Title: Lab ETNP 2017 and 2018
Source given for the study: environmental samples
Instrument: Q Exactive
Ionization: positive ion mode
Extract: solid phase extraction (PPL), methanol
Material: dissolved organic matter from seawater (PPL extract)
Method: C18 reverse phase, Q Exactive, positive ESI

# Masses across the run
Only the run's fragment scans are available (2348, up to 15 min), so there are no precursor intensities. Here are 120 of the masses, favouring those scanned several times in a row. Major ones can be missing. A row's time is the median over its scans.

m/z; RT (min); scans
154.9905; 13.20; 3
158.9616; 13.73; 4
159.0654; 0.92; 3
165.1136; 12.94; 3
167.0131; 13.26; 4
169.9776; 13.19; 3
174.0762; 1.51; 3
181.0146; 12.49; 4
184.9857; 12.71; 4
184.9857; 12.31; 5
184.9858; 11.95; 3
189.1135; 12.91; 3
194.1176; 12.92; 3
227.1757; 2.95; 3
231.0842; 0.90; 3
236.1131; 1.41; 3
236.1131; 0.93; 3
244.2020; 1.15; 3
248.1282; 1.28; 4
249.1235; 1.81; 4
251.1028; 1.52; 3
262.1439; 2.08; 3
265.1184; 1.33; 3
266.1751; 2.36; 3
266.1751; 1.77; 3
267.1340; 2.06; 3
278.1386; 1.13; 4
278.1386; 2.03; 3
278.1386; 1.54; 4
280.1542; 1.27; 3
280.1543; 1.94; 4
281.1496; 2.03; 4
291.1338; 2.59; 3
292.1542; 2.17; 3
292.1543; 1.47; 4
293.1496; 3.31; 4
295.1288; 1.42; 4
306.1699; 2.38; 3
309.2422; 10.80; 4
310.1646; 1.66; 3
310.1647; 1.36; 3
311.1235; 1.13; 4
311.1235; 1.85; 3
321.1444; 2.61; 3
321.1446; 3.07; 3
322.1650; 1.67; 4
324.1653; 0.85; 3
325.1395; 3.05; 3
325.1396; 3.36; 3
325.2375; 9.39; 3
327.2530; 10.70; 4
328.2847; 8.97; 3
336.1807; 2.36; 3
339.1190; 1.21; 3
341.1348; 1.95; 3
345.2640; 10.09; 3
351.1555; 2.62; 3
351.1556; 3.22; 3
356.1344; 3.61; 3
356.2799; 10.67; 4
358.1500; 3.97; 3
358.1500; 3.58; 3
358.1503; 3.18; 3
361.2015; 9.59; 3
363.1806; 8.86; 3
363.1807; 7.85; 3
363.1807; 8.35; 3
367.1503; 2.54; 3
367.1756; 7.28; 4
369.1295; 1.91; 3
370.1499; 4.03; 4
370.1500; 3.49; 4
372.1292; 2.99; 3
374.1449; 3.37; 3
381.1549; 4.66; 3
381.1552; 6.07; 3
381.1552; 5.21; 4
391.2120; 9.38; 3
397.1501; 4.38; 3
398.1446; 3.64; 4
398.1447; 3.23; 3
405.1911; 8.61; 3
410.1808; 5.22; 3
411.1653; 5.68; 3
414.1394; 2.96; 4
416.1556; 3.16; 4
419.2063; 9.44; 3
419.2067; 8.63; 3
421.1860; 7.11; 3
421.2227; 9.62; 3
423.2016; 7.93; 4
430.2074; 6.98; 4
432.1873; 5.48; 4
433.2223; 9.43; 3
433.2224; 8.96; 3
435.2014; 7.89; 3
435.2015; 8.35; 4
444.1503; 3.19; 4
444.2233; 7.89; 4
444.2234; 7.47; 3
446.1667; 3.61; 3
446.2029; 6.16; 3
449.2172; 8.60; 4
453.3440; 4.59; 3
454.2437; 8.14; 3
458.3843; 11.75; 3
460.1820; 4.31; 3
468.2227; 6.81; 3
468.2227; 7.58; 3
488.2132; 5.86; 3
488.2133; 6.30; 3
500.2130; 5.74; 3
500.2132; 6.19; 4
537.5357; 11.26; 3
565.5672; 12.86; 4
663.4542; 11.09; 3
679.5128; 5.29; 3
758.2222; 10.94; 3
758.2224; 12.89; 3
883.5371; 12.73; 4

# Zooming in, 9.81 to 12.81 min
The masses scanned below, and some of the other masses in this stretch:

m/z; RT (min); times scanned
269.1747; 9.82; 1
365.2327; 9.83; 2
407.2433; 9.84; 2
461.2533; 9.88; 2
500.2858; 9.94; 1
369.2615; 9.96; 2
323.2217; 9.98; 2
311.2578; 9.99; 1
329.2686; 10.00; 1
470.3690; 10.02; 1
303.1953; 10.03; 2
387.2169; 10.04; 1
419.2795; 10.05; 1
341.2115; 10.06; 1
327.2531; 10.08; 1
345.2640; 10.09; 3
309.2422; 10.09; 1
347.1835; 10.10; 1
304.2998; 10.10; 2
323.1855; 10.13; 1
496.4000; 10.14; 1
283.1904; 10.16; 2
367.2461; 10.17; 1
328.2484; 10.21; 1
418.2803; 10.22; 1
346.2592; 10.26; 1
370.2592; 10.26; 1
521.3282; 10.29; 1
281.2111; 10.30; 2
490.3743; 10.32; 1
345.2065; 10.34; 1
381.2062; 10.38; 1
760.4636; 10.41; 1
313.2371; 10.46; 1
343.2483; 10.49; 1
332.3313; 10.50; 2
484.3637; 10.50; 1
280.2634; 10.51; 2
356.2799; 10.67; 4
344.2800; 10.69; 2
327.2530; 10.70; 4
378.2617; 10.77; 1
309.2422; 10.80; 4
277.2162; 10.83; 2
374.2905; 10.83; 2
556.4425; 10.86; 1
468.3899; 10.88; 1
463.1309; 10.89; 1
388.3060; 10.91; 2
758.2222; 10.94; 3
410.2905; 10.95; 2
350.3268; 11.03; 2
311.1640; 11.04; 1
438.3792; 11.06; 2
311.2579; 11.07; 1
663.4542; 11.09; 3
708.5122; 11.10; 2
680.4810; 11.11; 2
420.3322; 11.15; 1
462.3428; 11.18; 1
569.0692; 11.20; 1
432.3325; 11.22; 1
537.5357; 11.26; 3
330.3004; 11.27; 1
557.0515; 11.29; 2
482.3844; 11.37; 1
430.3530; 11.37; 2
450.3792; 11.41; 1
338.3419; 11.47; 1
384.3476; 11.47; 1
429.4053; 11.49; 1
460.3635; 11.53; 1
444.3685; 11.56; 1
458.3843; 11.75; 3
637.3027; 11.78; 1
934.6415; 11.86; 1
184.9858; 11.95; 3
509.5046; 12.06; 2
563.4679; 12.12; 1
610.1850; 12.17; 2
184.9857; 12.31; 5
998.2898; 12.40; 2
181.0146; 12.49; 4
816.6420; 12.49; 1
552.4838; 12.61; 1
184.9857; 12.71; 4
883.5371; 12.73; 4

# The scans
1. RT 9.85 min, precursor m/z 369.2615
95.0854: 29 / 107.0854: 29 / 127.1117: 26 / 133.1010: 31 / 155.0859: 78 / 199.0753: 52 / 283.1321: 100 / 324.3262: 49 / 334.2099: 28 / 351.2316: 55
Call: By mass alone: 155.0859 C12H11+, 133.1010 C10H13+, 127.1117 C8H15O+, 107.0854 C8H11+, 95.0854 C7H11+.

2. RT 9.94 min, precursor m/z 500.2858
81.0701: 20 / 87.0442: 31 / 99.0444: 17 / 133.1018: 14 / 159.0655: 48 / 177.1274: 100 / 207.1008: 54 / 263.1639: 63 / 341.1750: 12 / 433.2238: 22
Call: Fragments: 433.2238 C24H33O7+, 263.1639 C16H23O3+, 207.1008 C12H15O3+, 177.1274 C12H17O+, 159.0655 C7H11O4+, 87.0442 C4H7O2+. Likely formula C25H38O9 ([M+NH4]+, ion C25H42NO9+). (p = 0.91)

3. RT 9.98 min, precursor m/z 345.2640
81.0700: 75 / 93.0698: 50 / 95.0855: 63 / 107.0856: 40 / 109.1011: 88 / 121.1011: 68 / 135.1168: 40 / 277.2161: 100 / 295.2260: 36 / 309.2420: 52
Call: Mass differences fit 2 H2O to 309.2420. Assigned ions: 309.2420 C19H33O3+, 277.2161 C18H29O2+, 121.1011 C9H13+, 109.1011 C8H13+, 95.0855 C7H11+, 81.0700 C6H9+. A weak lead: FA 18:1;O3 methyl ester, C19H36O5, [M+H]+. (p = 0.51)

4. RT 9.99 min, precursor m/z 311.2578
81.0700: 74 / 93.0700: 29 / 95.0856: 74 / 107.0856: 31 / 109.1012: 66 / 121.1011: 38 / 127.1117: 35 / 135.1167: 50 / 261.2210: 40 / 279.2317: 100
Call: Assigned product ions: 279.2317 C18H31O2+, 109.1012 C8H13+, 95.0856 C7H11+, 81.0700 C6H9+. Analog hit: 8-hydroxy-8-(3-octyloxiran-2-yl)octanoic acid | CCCCCCCCC1OC1C(O)CCCCCCC(=O)O | [M+H-H2O]+ | delta +14.0157 | +CH2. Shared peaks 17, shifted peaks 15. That gives C19H35O3+. The link is tentative.

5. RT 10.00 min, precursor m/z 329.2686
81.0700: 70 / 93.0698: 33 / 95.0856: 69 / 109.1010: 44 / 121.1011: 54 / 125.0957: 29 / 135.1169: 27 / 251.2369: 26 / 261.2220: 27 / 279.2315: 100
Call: Assigned ions: 279.2315 C18H31O2+, 95.0856 C7H11+, 81.0700 C6H9+. A weak lead: FA 18:1;O2 methyl ester, C19H36O4, [M+H]+. (p = 0.65)

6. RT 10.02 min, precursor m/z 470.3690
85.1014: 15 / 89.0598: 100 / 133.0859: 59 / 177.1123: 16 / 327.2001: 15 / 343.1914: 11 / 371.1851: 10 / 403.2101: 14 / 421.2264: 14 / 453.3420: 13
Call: Mass differences fit NH3 to 453.3420. Peaks explained: 327.2001 C14H31O8+, 177.1123 C8H17O4+, 133.0859 C6H13O3+, 89.0598 C4H9O2+. [M+NH4]+ of C23H48O8; a weak lead is CCCCCCCCCOCCOCCOCCOCCOCCOCCOCCO or something close to it. (p = 0.51). Class: Organooxygen compounds.
Ranked candidates for C23H48O8 [M+NH4]+: CCCCCCCCCOCCOCCOCCOCCOCCOCCOCCO, p=0.27; other, p=0.73

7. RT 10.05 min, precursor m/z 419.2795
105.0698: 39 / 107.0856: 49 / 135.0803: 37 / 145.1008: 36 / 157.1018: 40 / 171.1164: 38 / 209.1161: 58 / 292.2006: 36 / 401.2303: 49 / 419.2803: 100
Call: Fragments: 171.1164 C13H15+, 157.1018 C12H13+, 107.0856 C8H11+, 105.0698 C8H9+. Tentative composition C25H39O5+. (p = 0.81)

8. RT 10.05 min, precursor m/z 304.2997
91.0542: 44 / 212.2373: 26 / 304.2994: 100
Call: Benzododecinium, CCCCCCCCCCCC[N+](C)(C)Cc1ccccc1 or a close isomer (C21H38N, [M]+). (p = 0.97)

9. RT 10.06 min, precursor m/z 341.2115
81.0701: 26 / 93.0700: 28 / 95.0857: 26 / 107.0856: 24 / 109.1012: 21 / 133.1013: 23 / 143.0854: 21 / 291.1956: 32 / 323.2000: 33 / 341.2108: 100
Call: Ion formula C22H29O3+; adduct and structure open. (p = 0.99)

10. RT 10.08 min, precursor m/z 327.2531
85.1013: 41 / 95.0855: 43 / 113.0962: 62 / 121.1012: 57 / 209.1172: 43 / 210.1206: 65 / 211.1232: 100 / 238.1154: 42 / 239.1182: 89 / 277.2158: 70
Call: Assigned ions: 277.2158 C18H29O2+, 121.1012 C9H13+, 113.0962 C7H13O+, 95.0855 C7H11+, 85.1013 C6H13+. Likely formula C19H34O4 ([M+H]+, ion C19H35O4+). (p = 0.80)

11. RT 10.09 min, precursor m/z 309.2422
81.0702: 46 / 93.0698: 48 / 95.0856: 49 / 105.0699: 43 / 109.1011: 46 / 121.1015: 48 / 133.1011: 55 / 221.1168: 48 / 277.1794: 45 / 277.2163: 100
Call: Comes out with scan 3, and together they fit one molecule, C19H36O5, as [M+H]+ there and [M+H-2H2O]+ here. So this ion is probably C19H33O3+.

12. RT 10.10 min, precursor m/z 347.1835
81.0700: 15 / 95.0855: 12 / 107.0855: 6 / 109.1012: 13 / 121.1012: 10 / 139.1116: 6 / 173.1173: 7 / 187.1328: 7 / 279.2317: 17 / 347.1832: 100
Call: By mass alone: 173.1173 C9H17O3+, 121.1012 C9H13+, 109.1012 C8H13+, 95.0855 C7H11+, 81.0700 C6H9+.

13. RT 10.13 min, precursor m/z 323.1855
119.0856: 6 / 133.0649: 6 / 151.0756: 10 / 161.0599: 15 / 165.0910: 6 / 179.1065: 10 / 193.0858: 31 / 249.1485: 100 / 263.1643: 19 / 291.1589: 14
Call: Mass differences fit CH4O to 291.1589, C2H4O2 to 263.1643. Fragments: 249.1485 C15H21O3+, 193.0858 C11H13O3+. Likely formula C18H26O5 ([M+H]+, ion C18H27O5+). (p = 0.86)

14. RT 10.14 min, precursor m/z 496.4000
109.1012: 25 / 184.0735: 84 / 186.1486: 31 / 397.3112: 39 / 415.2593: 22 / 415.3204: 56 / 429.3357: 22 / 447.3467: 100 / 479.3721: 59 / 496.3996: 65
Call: Mass differences fit NH3 to 479.3721. By mass alone: 109.1012 C8H13+.

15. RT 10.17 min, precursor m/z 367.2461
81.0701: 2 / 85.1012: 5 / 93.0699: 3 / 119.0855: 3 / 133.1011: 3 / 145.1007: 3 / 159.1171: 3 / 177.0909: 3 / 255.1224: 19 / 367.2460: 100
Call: Likely formula C19H36O5 ([M+Na]+, ion C19H36NaO5+). Another ion of the same compound would help confirm this. (p = 0.84)

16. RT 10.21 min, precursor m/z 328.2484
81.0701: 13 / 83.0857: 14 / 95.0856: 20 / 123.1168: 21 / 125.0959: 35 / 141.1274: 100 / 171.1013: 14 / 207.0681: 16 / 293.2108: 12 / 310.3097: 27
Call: Mass differences fit H2O + NH3 to 293.2108. Peaks explained: 141.1274 C9H17O+, 125.0959 C8H13O+. Likely formula C18H30O4 ([M+NH4]+, ion C18H34NO4+). (p = 0.88)

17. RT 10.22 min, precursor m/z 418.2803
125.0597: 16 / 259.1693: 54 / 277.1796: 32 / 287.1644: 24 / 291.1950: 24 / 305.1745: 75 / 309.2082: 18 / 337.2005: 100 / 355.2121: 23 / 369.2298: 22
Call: Peaks explained: 337.2005 C19H29O5+, 305.1745 C18H25O4+. Likely formula C21H36O7 ([M+NH4]+, ion C21H40NO7+). (p = 0.97)

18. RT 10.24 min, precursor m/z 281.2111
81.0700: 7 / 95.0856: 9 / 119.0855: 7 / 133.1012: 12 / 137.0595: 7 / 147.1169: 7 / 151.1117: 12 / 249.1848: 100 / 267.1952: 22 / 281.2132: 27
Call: Peaks explained: 249.1848 C16H25O2+, 151.1117 C10H15O+, 133.1012 C10H13+. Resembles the [M+H]+ spectrum of Methyl jasmonate (CCC=CCC1C(=O)CCC1CC(=O)OC, m/z 225.1485); the precursor differs by +C4H8. (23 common, 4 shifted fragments) That gives C17H28O3 ([M+H]+). Treat the relationship as a lead only.

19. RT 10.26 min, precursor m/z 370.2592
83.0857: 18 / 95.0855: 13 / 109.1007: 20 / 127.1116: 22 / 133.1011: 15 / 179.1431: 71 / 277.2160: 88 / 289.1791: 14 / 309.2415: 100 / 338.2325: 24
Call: Ion formula C20H36NO5+; adduct and structure open. (p = 1.00)

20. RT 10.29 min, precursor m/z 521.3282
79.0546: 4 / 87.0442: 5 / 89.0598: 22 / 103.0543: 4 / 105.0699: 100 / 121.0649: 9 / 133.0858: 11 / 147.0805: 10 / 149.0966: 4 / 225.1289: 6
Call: By mass alone: 133.0858 C6H13O3+, 121.0649 C8H9O+, 105.0699 C8H9+, 89.0598 C4H9O2+.

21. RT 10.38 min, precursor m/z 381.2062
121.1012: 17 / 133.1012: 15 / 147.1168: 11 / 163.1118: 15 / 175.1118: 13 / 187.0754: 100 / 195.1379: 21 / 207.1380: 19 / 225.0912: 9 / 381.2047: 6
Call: Fragments: 207.1380 C13H19O2+, 195.1379 C12H19O2+, 187.0754 C12H11O2+. Ion formula C24H29O4+; adduct and structure open. (p = 0.97)

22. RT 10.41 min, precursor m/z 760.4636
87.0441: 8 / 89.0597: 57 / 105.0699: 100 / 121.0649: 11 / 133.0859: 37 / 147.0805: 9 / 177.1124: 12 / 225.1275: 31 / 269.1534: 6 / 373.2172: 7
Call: By mass alone: 133.0859 C6H13O3+, 121.0649 C8H9O+, 105.0699 C8H9+, 89.0597 C4H9O2+, 87.0441 C4H7O2+.

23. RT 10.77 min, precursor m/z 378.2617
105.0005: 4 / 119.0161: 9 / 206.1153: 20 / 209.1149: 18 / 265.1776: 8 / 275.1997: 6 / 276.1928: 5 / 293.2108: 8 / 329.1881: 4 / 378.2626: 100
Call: Ion formula C20H37NNaO4+; adduct and structure open. Another ion of the same compound would help confirm this. (p = 0.96)

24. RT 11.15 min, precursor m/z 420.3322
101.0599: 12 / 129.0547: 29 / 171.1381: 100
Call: Assigned ions: 171.1381 C10H19O2+, 129.0547 C6H9O3+, 101.0599 C5H9O2+. Likely formula C22H42O6 ([M+NH4]+, ion C22H46NO6+). (p = 0.93)

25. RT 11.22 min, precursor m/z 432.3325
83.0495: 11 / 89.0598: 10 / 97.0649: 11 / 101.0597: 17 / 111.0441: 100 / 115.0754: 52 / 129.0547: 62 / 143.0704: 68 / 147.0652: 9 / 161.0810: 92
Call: Fragment formulas: 161.0810 C7H13O4+, 143.0704 C7H11O3+, 111.0441 C6H7O2+. Likely formula C23H42O6 ([M+NH4]+, ion C23H46NO6+). (p = 0.99)

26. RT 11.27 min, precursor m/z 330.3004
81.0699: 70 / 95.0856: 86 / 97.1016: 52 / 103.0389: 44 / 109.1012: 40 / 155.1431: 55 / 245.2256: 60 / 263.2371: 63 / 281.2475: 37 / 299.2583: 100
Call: Mass differences fit CH5N to 299.2583. Assigned product ions: 299.2583 C18H35O3+, 263.2371 C18H31O+, 95.0856 C7H11+, 81.0699 C6H9+. Likely formula C19H36O3 ([M+NH4]+, ion C19H40NO3+). (p = 0.70)

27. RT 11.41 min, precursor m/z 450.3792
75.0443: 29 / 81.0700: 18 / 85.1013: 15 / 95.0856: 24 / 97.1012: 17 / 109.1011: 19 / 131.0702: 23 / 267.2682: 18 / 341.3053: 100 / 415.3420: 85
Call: Likely formula C24H48O6 ([M+NH4]+, ion C24H52NO6+). (p = 1.00).
Ranked candidates for C24H48O6 [M+NH4]+: 3-(2,3-Dihydroxypropoxy)-2-hydroxypropyl stearate, CCCCCCCCCCCCCCCCCC(=O)OCC(O)COCC(O)CO, p=0.49; CCCCCCCCCCCCCCCCCC(=O)OC(CO)COCC(O)CO, p=0.09; CC(C)CCCCCCCCCCCCCCC(=O)OCC(O)COCC(O)CO, p=0.07; [2-(2,3-dihydroxypropoxy)-3-hydroxypropyl] octadecanoate, CCCCCCCCCCCCCCCCCC(=O)OCC(CO)OCC(O)CO, p=0.04; other, p=0.31

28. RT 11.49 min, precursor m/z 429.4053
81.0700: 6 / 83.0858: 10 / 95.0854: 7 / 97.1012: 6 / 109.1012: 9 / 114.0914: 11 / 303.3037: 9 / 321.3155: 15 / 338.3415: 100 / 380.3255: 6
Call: Fragments: 338.3415 C22H44NO+, 321.3155 C22H41O+, 114.0914 C6H12NO+. Ion formula C25H53N2O3+; adduct and structure open. (p = 0.97)

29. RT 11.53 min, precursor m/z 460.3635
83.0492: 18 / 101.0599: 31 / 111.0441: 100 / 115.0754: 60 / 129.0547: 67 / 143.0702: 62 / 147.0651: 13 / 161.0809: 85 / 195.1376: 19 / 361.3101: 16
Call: Fragments: 161.0809 C7H13O4+, 111.0441 C6H7O2+. Likely formula C25H46O6 ([M+NH4]+, ion C25H50NO6+). (p = 1.00)

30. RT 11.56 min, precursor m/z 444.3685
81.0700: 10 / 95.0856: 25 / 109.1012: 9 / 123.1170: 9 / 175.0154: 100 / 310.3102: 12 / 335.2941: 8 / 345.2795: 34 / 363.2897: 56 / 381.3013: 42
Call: Likely formula C25H46O5 ([M+NH4]+, ion C25H50NO5+). A better scan would help confirm this. (p = 0.83)

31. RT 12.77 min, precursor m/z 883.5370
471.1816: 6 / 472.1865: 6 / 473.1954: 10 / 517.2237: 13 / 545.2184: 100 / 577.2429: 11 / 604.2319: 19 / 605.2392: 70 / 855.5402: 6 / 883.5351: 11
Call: Assigned ions: 605.2392 C35H33N4O6+, 577.2429 C34H33N4O5+, 545.2184 C33H29N4O4+, 517.2237 C32H29N4O3+. Likely formula C55H70N4O6 ([M+H]+, ion C55H71N4O6+). (p = 0.86)

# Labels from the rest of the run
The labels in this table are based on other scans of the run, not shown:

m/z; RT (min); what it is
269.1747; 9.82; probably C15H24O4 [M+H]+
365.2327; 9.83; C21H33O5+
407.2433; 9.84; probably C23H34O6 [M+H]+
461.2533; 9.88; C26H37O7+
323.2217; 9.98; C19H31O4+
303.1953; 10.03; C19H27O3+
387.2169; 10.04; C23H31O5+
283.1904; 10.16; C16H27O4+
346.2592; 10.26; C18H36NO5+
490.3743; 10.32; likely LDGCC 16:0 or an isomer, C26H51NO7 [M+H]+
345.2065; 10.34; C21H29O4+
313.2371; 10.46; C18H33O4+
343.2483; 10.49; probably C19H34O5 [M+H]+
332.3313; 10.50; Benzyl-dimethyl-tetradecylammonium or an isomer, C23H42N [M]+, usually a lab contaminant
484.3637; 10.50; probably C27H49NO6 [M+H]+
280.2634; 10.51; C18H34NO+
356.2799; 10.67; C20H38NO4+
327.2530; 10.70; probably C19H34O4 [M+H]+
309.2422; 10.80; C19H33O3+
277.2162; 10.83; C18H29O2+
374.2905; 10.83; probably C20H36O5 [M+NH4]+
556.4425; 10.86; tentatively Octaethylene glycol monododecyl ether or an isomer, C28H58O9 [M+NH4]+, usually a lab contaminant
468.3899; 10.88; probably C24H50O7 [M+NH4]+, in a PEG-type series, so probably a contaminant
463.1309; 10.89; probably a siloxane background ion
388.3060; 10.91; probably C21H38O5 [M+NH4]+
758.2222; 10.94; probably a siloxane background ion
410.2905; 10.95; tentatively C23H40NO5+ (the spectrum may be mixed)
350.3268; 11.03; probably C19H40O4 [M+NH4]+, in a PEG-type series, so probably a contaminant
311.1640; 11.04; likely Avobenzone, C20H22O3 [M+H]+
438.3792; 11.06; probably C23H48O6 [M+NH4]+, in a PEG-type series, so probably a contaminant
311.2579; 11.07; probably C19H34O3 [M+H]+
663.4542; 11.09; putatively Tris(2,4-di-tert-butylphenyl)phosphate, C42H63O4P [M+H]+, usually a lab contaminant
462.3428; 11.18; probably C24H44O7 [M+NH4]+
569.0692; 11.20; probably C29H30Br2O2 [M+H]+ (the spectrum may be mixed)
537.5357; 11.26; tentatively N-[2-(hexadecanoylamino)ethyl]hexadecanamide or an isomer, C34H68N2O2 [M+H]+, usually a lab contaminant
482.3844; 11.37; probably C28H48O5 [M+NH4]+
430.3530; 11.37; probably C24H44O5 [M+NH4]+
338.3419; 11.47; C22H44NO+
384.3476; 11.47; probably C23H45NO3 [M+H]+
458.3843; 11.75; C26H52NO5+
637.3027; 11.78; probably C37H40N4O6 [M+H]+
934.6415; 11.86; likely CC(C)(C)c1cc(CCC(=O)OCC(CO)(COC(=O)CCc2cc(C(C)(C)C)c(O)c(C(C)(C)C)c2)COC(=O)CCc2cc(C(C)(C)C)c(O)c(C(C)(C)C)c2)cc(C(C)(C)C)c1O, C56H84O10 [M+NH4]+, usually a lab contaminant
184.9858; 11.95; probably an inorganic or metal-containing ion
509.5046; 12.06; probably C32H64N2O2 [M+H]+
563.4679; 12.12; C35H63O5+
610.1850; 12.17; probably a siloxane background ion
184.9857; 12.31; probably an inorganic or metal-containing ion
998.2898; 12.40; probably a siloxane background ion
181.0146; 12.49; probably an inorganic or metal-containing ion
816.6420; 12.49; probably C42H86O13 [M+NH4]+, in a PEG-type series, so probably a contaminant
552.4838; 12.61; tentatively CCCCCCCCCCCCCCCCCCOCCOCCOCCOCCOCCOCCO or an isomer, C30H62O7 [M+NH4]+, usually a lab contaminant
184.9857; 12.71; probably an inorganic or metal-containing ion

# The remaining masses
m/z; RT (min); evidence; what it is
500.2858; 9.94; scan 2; probably C25H38O9 [M+NH4]+
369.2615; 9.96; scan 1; unassigned
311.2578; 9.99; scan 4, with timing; probably [M+H-H2O]+ of the molecule that gives 329.2686 (tentatively FA 18:1;O2 methyl ester)
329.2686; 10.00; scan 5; tentatively FA 18:1;O2 methyl ester, C19H36O4 [M+H]+
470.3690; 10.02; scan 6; tentatively CCCCCCCCCOCCOCCOCCOCCOCCOCCOCCO or an isomer, C23H48O8 [M+NH4]+, usually a lab contaminant
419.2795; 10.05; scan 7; tentatively C25H39O5+
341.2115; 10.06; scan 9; C22H29O3+
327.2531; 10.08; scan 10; probably C19H34O4 [M+H]+
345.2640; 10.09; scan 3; tentatively FA 18:1;O3 methyl ester, C19H36O5 [M+H]+
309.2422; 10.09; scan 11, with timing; probably [M+H-2H2O]+ of the molecule that gives 345.2640 (tentatively FA 18:1;O3 methyl ester)
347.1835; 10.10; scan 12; unassigned
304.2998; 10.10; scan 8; Benzododecinium or an isomer, C21H38N [M]+, usually a lab contaminant
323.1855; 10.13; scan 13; probably C18H26O5 [M+H]+
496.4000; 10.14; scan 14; unassigned
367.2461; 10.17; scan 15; probably C19H36O5 [M+Na]+
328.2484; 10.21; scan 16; probably C18H30O4 [M+NH4]+
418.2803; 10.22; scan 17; probably C21H36O7 [M+NH4]+
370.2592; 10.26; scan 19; C20H36NO5+
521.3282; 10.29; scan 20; unassigned
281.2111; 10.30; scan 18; probably C17H28O3 [M+H]+
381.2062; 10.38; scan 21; C24H29O4+
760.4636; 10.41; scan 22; unassigned
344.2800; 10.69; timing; probably [M+NH4]+ of the molecule that gives 327.2530 (C19H34O4)
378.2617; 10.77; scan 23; probably C20H37NNaO4+
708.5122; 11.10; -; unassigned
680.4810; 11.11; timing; probably [M+NH4]+ of the molecule that gives 663.4542 (putatively Tris(2,4-di-tert-butylphenyl)phosphate), usually a lab contaminant
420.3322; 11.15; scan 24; probably C22H42O6 [M+NH4]+
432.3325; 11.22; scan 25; probably C23H42O6 [M+NH4]+
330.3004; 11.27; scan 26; probably C19H36O3 [M+NH4]+
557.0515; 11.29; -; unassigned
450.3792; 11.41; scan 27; probably C24H48O6 [M+NH4]+
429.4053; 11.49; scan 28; C25H53N2O3+
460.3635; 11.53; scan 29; probably C25H46O6 [M+NH4]+
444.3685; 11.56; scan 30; probably C25H46O5 [M+NH4]+
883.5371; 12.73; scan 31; probably C55H70N4O6 [M+H]+

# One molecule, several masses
- At 10.00 min, 2 masses probably come from one molecule, tentatively FA 18:1;O2 methyl ester (C19H36O4): 329.2686 [M+H]+ and 311.2578 [M+H-H2O]+.
- At 10.09 min, 2 masses probably come from one molecule, tentatively FA 18:1;O3 methyl ester (C19H36O5): 345.2640 [M+H]+ and 309.2422 [M+H-2H2O]+.
- At 10.70 min, 2 masses probably come from one molecule, C19H34O4: 327.2530 [M+H]+ and 344.2800 [M+NH4]+.
- At 11.09 min, 2 masses probably come from one molecule, putatively Tris(2,4-di-tert-butylphenyl)phosphate (C42H63O4P), usually a lab contaminant: 663.4542 [M+H]+ and 680.4810 [M+NH4]+.